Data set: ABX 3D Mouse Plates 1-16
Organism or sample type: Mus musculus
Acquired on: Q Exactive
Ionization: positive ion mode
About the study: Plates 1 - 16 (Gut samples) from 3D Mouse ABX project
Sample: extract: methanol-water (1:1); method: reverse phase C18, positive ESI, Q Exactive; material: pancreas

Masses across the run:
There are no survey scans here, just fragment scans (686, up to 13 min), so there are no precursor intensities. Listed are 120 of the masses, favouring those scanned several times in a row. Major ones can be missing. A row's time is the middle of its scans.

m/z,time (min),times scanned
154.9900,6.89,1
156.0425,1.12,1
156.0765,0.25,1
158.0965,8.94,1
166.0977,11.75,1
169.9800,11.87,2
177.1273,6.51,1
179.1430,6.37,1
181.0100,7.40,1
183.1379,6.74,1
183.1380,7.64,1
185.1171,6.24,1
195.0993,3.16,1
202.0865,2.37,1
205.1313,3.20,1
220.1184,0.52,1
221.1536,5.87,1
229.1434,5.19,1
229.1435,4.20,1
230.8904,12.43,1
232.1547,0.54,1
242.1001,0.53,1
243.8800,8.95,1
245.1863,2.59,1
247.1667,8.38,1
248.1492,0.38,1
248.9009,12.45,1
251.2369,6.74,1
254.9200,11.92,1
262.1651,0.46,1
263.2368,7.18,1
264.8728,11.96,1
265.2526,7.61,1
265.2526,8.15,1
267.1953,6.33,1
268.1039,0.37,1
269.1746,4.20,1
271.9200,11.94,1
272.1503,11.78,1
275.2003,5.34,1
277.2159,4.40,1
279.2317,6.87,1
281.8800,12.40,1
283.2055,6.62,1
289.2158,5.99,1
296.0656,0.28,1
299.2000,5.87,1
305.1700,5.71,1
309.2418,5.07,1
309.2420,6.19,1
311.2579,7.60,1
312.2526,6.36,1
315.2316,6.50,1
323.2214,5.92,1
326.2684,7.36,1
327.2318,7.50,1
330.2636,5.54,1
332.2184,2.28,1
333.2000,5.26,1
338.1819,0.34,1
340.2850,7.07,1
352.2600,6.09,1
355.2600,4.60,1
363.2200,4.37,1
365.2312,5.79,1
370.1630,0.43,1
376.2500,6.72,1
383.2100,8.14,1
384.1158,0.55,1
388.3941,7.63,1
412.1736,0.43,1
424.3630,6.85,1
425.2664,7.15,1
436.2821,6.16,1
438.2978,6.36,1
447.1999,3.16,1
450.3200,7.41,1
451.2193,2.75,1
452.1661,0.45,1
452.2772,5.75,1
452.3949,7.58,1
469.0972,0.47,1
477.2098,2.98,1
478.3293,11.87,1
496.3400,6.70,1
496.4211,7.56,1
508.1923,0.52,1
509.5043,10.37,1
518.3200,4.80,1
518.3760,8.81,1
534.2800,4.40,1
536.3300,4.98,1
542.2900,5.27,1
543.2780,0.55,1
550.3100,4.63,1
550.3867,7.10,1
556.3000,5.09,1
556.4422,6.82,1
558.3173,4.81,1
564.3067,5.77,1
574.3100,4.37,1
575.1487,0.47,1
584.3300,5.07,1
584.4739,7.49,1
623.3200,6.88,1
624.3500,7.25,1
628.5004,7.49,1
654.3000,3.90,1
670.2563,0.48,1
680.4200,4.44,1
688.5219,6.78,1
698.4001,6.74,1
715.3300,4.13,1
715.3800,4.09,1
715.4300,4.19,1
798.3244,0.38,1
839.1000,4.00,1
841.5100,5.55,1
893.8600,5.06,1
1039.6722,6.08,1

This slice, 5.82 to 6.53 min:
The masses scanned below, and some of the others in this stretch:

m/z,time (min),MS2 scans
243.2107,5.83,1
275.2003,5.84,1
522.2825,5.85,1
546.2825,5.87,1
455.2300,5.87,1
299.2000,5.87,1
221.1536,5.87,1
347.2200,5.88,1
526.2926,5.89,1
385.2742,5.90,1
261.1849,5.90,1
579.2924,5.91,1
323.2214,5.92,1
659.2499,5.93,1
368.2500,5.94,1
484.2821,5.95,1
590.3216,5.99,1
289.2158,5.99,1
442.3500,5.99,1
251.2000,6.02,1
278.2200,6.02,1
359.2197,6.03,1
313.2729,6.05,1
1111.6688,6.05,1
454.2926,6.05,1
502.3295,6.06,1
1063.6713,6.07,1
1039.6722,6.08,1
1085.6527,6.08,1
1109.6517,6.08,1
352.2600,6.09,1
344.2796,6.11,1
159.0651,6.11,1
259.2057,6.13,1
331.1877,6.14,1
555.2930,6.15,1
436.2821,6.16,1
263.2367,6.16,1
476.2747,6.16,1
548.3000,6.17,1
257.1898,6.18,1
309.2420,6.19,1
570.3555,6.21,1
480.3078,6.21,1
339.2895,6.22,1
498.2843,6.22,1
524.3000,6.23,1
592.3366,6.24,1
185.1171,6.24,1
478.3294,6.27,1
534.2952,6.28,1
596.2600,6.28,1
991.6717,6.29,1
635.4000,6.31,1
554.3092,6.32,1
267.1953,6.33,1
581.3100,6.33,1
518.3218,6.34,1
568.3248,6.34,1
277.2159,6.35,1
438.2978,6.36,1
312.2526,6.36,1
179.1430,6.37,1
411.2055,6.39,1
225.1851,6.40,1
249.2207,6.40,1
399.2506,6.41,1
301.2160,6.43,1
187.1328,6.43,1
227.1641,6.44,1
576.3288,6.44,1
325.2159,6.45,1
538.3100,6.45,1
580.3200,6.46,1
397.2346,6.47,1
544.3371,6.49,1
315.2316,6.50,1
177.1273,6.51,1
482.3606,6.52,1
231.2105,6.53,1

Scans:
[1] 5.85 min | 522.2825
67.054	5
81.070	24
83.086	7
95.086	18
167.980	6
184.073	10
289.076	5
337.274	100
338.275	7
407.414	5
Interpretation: Best ion formula, uncertain: C24H45NO9P+. (p = 0.85).
Peak formulas, by exact mass: 67.054 C5H7+; 81.070 C6H9+; 83.086 C6H11+; 95.086 C7H11+; 184.073 C5H15NO4P+; 337.274 C21H37O3+

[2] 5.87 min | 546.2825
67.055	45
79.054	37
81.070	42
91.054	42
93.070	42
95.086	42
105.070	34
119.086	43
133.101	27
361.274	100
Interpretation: Tentatively the lipid LPS 20:4 (C26H44NO9P, [M+H]+). (p = 0.54).
Peak formulas, by exact mass: 67.055 C5H7+; 79.054 C6H7+; 81.070 C6H9+; 91.054 C7H7+; 93.070 C7H9+; 95.086 C7H11+; 105.070 C8H9+; 119.086 C9H11+; 133.101 C10H13+; 361.274 C23H37O3+

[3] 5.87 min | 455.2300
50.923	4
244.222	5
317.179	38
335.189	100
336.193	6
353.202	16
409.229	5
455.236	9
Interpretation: Ranked ion formulas (unconfirmed): C20H41O7P2+ 0.13.

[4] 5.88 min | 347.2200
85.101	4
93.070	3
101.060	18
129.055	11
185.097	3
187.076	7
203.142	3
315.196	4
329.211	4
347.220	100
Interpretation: Ranked ion formulas (unconfirmed): C19H32NaO4+ 0.13. Neutral losses: H2O to 329.211. Fragments with one fitting formula: 129.055 C6H9O3+, 101.060 C5H9O2+, 93.070 C7H9+, 85.101 C6H13+.

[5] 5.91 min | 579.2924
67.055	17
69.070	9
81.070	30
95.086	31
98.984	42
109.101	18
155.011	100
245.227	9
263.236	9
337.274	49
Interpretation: Best ion formula, uncertain: C27H48O11P+. (p = 0.81).
Peak formulas, by exact mass: 67.055 C5H7+; 69.070 C5H9+; 81.070 C6H9+; 95.086 C7H11+; 98.984 H4O4P+; 109.101 C8H13+; 155.011 C3H8O5P+; 245.227 C18H29+; 263.236 C18H31O+; 337.274 C21H37O3+

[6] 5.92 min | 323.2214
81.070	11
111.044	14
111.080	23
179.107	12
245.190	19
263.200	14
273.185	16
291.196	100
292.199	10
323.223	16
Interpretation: Ion C19H31O4+, likely [M+H]+ of C19H30O4; structure open. (p = 0.80).
Peak formulas, by exact mass: 81.070 C6H9+; 111.044 C6H7O2+; 111.080 C7H11O+; 179.107 C11H15O2+; 245.190 C17H25O+ (C2H6O3 lost); 263.200 C17H27O2+ (C2H4O2 lost); 273.185 C18H25O2+; 291.196 C18H27O3+ (CH4O lost); 323.223 precursor

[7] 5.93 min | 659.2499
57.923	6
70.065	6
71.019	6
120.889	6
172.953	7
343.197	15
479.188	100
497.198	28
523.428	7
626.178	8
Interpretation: Neutral losses: C6H10O5 to 497.198, C6H12O6 to 479.188. Fragments with one fitting formula: 70.065 C4H8N+.

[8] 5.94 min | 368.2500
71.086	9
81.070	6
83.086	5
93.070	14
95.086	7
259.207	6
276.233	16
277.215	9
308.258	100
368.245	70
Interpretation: Best ion formula, uncertain: C21H35O5+. What was isolated is the M+1 isotope of that ion.

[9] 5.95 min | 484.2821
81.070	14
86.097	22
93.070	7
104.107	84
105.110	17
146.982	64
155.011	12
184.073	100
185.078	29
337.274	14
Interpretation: Fragments with one fitting formula: 104.107 C5H14NO+, 93.070 C7H9+, 86.097 C5H12N+, 81.070 C6H9+. Possible markers: 104.107 (choline).

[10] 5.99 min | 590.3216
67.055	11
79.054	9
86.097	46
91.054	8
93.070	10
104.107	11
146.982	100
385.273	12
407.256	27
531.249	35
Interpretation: Tentatively the lipid LPC 22:6 (C30H50NO7P, [M+Na]+). (p = 0.60).
Peak formulas, by exact mass: 67.055 C5H7+; 79.054 C6H7+; 86.097 C5H12N+; 91.054 C7H7+; 93.070 C7H9+; 104.107 C5H14NO+; 146.982 C2H5NaO4P+; 531.249 C27H41NaO7P+ (C3H9N lost)

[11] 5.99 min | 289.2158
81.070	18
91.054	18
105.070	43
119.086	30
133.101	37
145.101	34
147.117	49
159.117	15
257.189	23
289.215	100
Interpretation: Ion formula C19H29O2+; adduct and structure open. (p = 1.00).
Peak formulas, by exact mass: 81.070 C6H9+; 91.054 C7H7+; 105.070 C8H9+; 119.086 C9H11+; 133.101 C10H13+; 145.101 C11H13+; 147.117 C11H15+; 159.117 C12H15+; 257.189 C18H25O+ (CH4O lost); 289.215 precursor

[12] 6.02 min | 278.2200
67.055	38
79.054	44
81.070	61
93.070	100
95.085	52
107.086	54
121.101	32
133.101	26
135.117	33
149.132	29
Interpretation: Best ion formula, uncertain: C18H29O2+. What was isolated is the M+1 isotope of that ion. (p = 0.57)

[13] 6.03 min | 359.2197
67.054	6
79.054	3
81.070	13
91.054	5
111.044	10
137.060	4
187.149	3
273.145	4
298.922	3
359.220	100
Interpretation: Ion C20H32NaO4+, likely [M+Na]+ of C20H32O4; structure open. (p = 0.98). Likely class: Prenol lipids.
Peak formulas, by exact mass: 67.054 C5H7+; 79.054 C6H7+; 81.070 C6H9+; 91.054 C7H7+; 111.044 C6H7O2+; 137.060 C8H9O2+; 187.149 C14H19+; 273.145 C15H22NaO3+ (C5H10O lost); 359.220 precursor

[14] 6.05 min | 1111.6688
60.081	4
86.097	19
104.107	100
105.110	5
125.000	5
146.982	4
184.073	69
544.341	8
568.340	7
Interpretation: Fragments with one fitting formula: 104.107 C5H14NO+, 86.097 C5H12N+. Possible markers: 104.107 (choline).

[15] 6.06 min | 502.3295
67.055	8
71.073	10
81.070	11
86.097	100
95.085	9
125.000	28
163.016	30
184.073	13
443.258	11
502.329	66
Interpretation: Ion C26H49NO6P+, likely [M+H]+ of C26H48NO6P; structure open. (p = 0.73).
Peak formulas, by exact mass: 67.055 C5H7+; 81.070 C6H9+; 86.097 C5H12N+; 95.085 C7H11+; 125.000 C2H6O4P+; 163.016 C5H8O4P+; 184.073 C5H15NO4P+; 443.258 C23H40O6P+ (C3H9N lost); 502.329 precursor

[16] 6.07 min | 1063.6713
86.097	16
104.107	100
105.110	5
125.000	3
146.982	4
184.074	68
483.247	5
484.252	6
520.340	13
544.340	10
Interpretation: Tentatively the lipid LPC 19:3 (C27H50NO7P, [2M+H]+). Another ion of the same compound would help confirm this. (p = 0.61).
Peak formulas, by exact mass: 86.097 C5H12N+; 104.107 C5H14NO+; 184.074 C5H15NO4P+

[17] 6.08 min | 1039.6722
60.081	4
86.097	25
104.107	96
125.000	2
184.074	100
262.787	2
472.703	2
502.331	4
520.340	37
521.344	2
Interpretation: Best ion formula, uncertain: C52H101N2O14P2+. (p = 0.80).
Peak formulas, by exact mass: 86.097 C5H12N+; 104.107 C5H14NO+; 184.074 C5H15NO4P+

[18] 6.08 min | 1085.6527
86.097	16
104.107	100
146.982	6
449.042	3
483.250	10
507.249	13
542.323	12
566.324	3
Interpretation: Comes out with scan 16, and together they fit one molecule, C27H50NO7P, as [2M+H]+ there and [2M+Na]+ here. So this ion is probably C54H100N2NaO14P2+.
Peak formulas, by exact mass: 86.097 C5H12N+; 104.107 C5H14NO+; 146.982 C2H5NaO4P+

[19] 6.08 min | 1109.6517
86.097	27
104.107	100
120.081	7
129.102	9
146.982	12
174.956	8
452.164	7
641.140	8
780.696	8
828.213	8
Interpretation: Probably LPC 20:4, C28H50NO7P, as [2M+Na]+. Another ion of the same compound would help confirm this. (p = 0.80).
Peak formulas, by exact mass: 86.097 C5H12N+; 104.107 C5H14NO+; 120.081 C8H10N+; 129.102 C6H13N2O+; 146.982 C2H5NaO4P+

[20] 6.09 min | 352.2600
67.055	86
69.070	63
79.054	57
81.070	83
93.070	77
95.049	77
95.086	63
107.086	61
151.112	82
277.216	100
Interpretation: Ranked ion formulas (unconfirmed): C19H34N3O3+ 0.46. Fragments with one fitting formula: 151.112 C10H15O+, 107.086 C8H11+, 95.086 C7H11+, 95.049 C6H7O+, 93.070 C7H9+, 81.070 C6H9+, 79.054 C6H7+, 69.070 C5H9+, 67.055 C5H7+.

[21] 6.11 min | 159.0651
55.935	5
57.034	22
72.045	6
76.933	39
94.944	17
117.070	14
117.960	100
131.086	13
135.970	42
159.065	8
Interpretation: Best ion formula, uncertain: C7H11O4+. A better scan would help confirm this. Some main peaks are unassigned, so the spectrum may be mixed.

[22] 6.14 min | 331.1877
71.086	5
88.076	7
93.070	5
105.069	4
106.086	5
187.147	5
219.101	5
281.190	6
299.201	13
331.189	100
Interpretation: Best ion formula, uncertain: C18H28NaO4+. The call may need more than this one scan.

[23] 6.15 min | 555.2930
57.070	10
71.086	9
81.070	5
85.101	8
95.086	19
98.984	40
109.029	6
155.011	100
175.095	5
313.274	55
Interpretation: Tentatively the lipid LPI 16:0 (C25H49O12P, [M+H-H2O]+). (p = 0.64).
Peak formulas, by exact mass: 57.070 C4H9+; 71.086 C5H11+; 81.070 C6H9+; 85.101 C6H13+; 95.086 C7H11+; 98.984 H4O4P+; 109.029 C6H5O2+; 155.011 C3H8O5P+; 313.274 C19H37O3+

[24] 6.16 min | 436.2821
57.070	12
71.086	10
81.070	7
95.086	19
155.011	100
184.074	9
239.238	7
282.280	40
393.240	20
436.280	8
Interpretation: Probably LPE 16:0, C21H44NO7P, as [M+H-H2O]+. (p = 0.73).
Peak formulas, by exact mass: 57.070 C4H9+; 71.086 C5H11+; 81.070 C6H9+; 95.086 C7H11+; 155.011 C3H8O5P+; 184.074 C5H15NO4P+; 239.238 C16H31O+; 282.280 C18H36NO+; 393.240 C19H38O6P+ (C2H5N lost); 436.280 precursor

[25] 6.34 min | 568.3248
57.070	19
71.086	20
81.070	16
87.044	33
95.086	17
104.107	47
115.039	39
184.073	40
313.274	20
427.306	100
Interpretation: Ion formula C26H51NO10P+; adduct and structure open. (p = 1.00).
Peak formulas, by exact mass: 57.070 C4H9+; 71.086 C5H11+; 81.070 C6H9+; 87.044 C4H7O2+; 95.086 C7H11+; 104.107 C5H14NO+; 115.039 C5H7O3+; 184.073 C5H15NO4P+; 313.274 C19H37O3+; 427.306 C24H43O6+

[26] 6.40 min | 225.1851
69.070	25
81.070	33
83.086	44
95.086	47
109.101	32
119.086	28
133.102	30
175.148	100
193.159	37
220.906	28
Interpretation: Ion formula C14H25O2+; adduct and structure open. (p = 0.98).
Peak formulas, by exact mass: 69.070 C5H9+; 81.070 C6H9+; 83.086 C6H11+; 95.086 C7H11+; 109.101 C8H13+; 119.086 C9H11+; 175.148 C13H19+; 193.159 C13H21O+ (CH4O lost)

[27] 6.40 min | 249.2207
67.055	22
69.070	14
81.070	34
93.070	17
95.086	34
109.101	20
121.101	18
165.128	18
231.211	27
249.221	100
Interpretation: Level 3: related to FA 18:4, with -CO (-27.9949 Da). (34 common, 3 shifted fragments) That gives C17H28O ([M+H]+). The link is tentative.
Peak formulas, by exact mass: 67.055 C5H7+; 69.070 C5H9+; 81.070 C6H9+; 93.070 C7H9+; 95.086 C7H11+; 109.101 C8H13+; 121.101 C9H13+; 165.128 C11H17O+ (C6H12 lost); 231.211 C17H27+ (H2O lost); 249.221 precursor

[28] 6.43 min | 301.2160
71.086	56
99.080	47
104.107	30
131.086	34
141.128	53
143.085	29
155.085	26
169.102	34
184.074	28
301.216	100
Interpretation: Fragments with one fitting formula: 169.102 C13H13+, 155.085 C12H11+, 143.085 C11H11+, 141.128 C9H17O+, 131.086 C10H11+, 99.080 C6H11O+, 71.086 C5H11+.

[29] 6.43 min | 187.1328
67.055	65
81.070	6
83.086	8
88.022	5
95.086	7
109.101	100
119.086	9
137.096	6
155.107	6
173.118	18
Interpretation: Ion C10H19O3+, likely [M+H]+ of C10H18O3; structure open. (p = 0.99).
Possible structures for C10H18O3 [M+H]+ (probability): 0.33 Methyl 9-oxononanoate, COC(=O)CCCCCCCC=O; 0.67 something else
Peak formulas, by exact mass: 67.055 C5H7+; 81.070 C6H9+; 83.086 C6H11+; 95.086 C7H11+ (C3H8O3 lost); 109.101 C8H13+ (C2H6O3 lost); 119.086 C9H11+; 137.096 C9H13O+; 155.107 C9H15O2+ (CH4O lost); 173.118 C9H17O3+ (CH2 lost)

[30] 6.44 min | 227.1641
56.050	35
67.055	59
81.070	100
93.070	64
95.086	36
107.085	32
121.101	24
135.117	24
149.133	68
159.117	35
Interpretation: Ion C13H23O3+, likely [M+H]+ of C13H22O3; structure open. (p = 0.77).
Peak formulas, by exact mass: 67.055 C5H7+; 81.070 C6H9+; 93.070 C7H9+; 95.086 C7H11+; 107.085 C8H11+; 121.101 C9H13+; 135.117 C10H15+ (C3H8O3 lost); 149.133 C11H17+ (C2H6O3 lost); 159.117 C12H15+

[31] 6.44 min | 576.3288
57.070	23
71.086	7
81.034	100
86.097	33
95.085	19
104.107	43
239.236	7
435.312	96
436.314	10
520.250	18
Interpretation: Ion C28H51NO9P+, likely [M+H]+ of C28H50NO9P; structure open. (p = 0.86).
Possible structures for C28H50NO9P [M+H]+ (probability): 0.20 CCCCCCCCCCCCCCCC(=O)OCC(COP(=O)(O)OCCN)OC(=O)CCc1ccco1 (in silico); 0.80 something else
Peak formulas, by exact mass: 57.070 C4H9+; 71.086 C5H11+; 81.034 C5H5O+; 86.097 C5H12N+; 95.085 C7H11+; 104.107 C5H14NO+; 239.236 C16H31O+; 435.312 C26H43O5+

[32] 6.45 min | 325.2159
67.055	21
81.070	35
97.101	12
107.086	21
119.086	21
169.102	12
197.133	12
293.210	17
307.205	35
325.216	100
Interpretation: Formula only (level 4): ion C22H29O2+; adduct uncertain.
Peak formulas, by exact mass: 67.055 C5H7+; 81.070 C6H9+; 97.101 C7H13+; 107.086 C8H11+; 119.086 C9H11+; 169.102 C13H13+; 197.133 C15H17+; 307.205 C22H27O+ (H2O lost); 325.216 precursor

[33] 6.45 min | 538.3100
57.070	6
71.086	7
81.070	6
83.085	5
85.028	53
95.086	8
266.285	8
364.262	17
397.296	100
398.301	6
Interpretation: Fragments with one fitting formula: 95.086 C7H11+, 85.028 C4H5O2+, 83.085 C6H11+, 81.070 C6H9+, 71.086 C5H11+, 57.070 C4H9+.

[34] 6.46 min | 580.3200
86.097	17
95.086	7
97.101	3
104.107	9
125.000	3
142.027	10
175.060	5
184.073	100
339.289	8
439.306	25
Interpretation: Fragments with one fitting formula: 104.107 C5H14NO+, 95.086 C7H11+, 86.097 C5H12N+.

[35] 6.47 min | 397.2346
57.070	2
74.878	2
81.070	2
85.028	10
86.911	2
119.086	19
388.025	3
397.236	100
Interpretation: Best ion formula, uncertain: C23H34NaO4+. Another ion of the same compound would help confirm this. (p = 0.61).
Peak formulas, by exact mass: 57.070 C4H9+; 81.070 C6H9+; 85.028 C4H5O2+; 119.086 C9H11+; 397.236 precursor

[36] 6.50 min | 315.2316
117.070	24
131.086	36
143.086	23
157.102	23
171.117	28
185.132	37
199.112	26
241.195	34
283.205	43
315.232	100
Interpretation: Ion formula C21H31O2+; adduct and structure open. (p = 1.00).
Peak formulas, by exact mass: 117.070 C9H9+; 131.086 C10H11+; 143.086 C11H11+; 157.102 C12H13+; 171.117 C13H15+; 185.132 C14H17+; 199.112 C14H15O+; 241.195 C18H25+ (C3H6O2 lost); 283.205 C20H27O+ (CH4O lost); 315.232 precursor

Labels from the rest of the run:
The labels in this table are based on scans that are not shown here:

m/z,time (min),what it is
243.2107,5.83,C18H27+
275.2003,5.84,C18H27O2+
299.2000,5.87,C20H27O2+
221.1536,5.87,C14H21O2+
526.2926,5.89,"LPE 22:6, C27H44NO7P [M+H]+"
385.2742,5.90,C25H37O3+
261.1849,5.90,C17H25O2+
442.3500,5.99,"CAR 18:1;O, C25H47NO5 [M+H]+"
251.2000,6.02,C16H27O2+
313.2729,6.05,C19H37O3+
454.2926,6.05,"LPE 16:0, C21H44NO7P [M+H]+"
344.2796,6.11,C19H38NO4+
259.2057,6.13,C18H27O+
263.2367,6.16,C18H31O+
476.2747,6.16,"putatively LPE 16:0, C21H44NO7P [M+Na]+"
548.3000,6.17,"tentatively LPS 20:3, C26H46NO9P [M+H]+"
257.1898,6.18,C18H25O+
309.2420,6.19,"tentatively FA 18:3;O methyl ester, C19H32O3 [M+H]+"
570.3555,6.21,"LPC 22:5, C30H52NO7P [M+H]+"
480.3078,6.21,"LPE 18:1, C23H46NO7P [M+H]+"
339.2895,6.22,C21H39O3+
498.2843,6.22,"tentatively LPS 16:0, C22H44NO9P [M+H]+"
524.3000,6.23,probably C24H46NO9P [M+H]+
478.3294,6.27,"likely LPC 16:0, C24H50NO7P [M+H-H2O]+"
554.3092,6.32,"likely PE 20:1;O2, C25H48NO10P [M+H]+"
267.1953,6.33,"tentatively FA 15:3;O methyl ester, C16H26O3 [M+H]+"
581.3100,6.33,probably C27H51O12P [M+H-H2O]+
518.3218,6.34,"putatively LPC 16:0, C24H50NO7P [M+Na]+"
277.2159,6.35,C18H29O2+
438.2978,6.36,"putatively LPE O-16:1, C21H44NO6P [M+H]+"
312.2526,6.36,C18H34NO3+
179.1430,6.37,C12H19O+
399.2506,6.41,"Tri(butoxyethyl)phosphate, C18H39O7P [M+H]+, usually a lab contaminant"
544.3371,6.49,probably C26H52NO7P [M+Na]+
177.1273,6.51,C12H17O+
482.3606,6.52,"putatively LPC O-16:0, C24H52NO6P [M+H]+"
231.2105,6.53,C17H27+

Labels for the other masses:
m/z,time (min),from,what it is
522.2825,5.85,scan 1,tentatively C24H45NO9P+
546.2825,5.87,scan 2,"tentatively LPS 20:4, C26H44NO9P [M+H]+"
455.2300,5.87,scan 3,not assigned
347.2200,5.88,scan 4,not assigned
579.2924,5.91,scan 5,tentatively C27H48O11P+
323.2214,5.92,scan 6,probably C19H30O4 [M+H]+
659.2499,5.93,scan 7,not assigned
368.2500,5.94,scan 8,perhaps an isotope peak of C21H35O5+
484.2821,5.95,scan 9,not assigned
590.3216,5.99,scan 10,"tentatively LPC 22:6, C30H50NO7P [M+Na]+"
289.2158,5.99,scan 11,C19H29O2+
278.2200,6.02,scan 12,perhaps an isotope peak of C18H29O2+
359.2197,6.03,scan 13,probably C20H32O4 [M+Na]+
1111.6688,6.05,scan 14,not assigned
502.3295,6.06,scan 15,probably C26H48NO6P [M+H]+
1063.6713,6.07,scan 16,"tentatively LPC 19:3, C27H50NO7P [2M+H]+"
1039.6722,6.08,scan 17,tentatively C52H101N2O14P2+
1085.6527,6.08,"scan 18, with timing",probably [2M+Na]+ of the molecule that gives 1063.6713 (tentatively LPC 19:3)
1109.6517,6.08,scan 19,"likely LPC 20:4, C28H50NO7P [2M+Na]+"
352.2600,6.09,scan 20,not assigned
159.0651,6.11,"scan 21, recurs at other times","tentatively C7H11O4+ (the spectrum may be mixed) (perhaps background, or a peak's tail)"
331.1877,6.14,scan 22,tentatively C18H28NaO4+
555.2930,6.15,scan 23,"tentatively LPI 16:0, C25H49O12P [M+H-H2O]+"
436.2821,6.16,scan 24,"likely LPE 16:0, C21H44NO7P [M+H-H2O]+"
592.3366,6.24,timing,probably [M+Na]+ of the molecule that gives 570.3555 (LPC 22:5)
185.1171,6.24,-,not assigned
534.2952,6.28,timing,probably [M+K]+ of the molecule that gives 518.3218 (putatively LPC 16:0)
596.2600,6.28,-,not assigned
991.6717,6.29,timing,probably [2M+H]+ of the molecule that gives 518.3218 (putatively LPC 16:0)
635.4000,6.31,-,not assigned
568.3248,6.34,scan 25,C26H51NO10P+
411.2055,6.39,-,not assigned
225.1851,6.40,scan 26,C14H25O2+
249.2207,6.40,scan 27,probably C17H28O [M+H]+
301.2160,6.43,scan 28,not assigned
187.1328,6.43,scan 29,probably C10H18O3 [M+H]+
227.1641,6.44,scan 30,probably C13H22O3 [M+H]+
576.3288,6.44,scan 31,probably C28H50NO9P [M+H]+
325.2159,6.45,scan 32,C22H29O2+
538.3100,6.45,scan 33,not assigned
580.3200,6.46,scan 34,not assigned
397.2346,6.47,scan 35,tentatively C23H34NaO4+
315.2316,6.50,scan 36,C21H31O2+

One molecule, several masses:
- At 6.07 min, 2 masses probably come from one molecule, tentatively LPC 19:3 (C27H50NO7P): 1063.6713 [2M+H]+ and 1085.6527 [2M+Na]+.
- At 6.21 min, 2 masses probably come from one molecule, LPC 22:5 (C30H52NO7P): 570.3555 [M+H]+ and 592.3366 [M+Na]+.
- At 6.34 min, 3 masses probably come from one molecule, putatively LPC 16:0 (C24H50NO7P): 518.3218 [M+Na]+, 534.2952 [M+K]+ and 991.6717 [2M+H]+.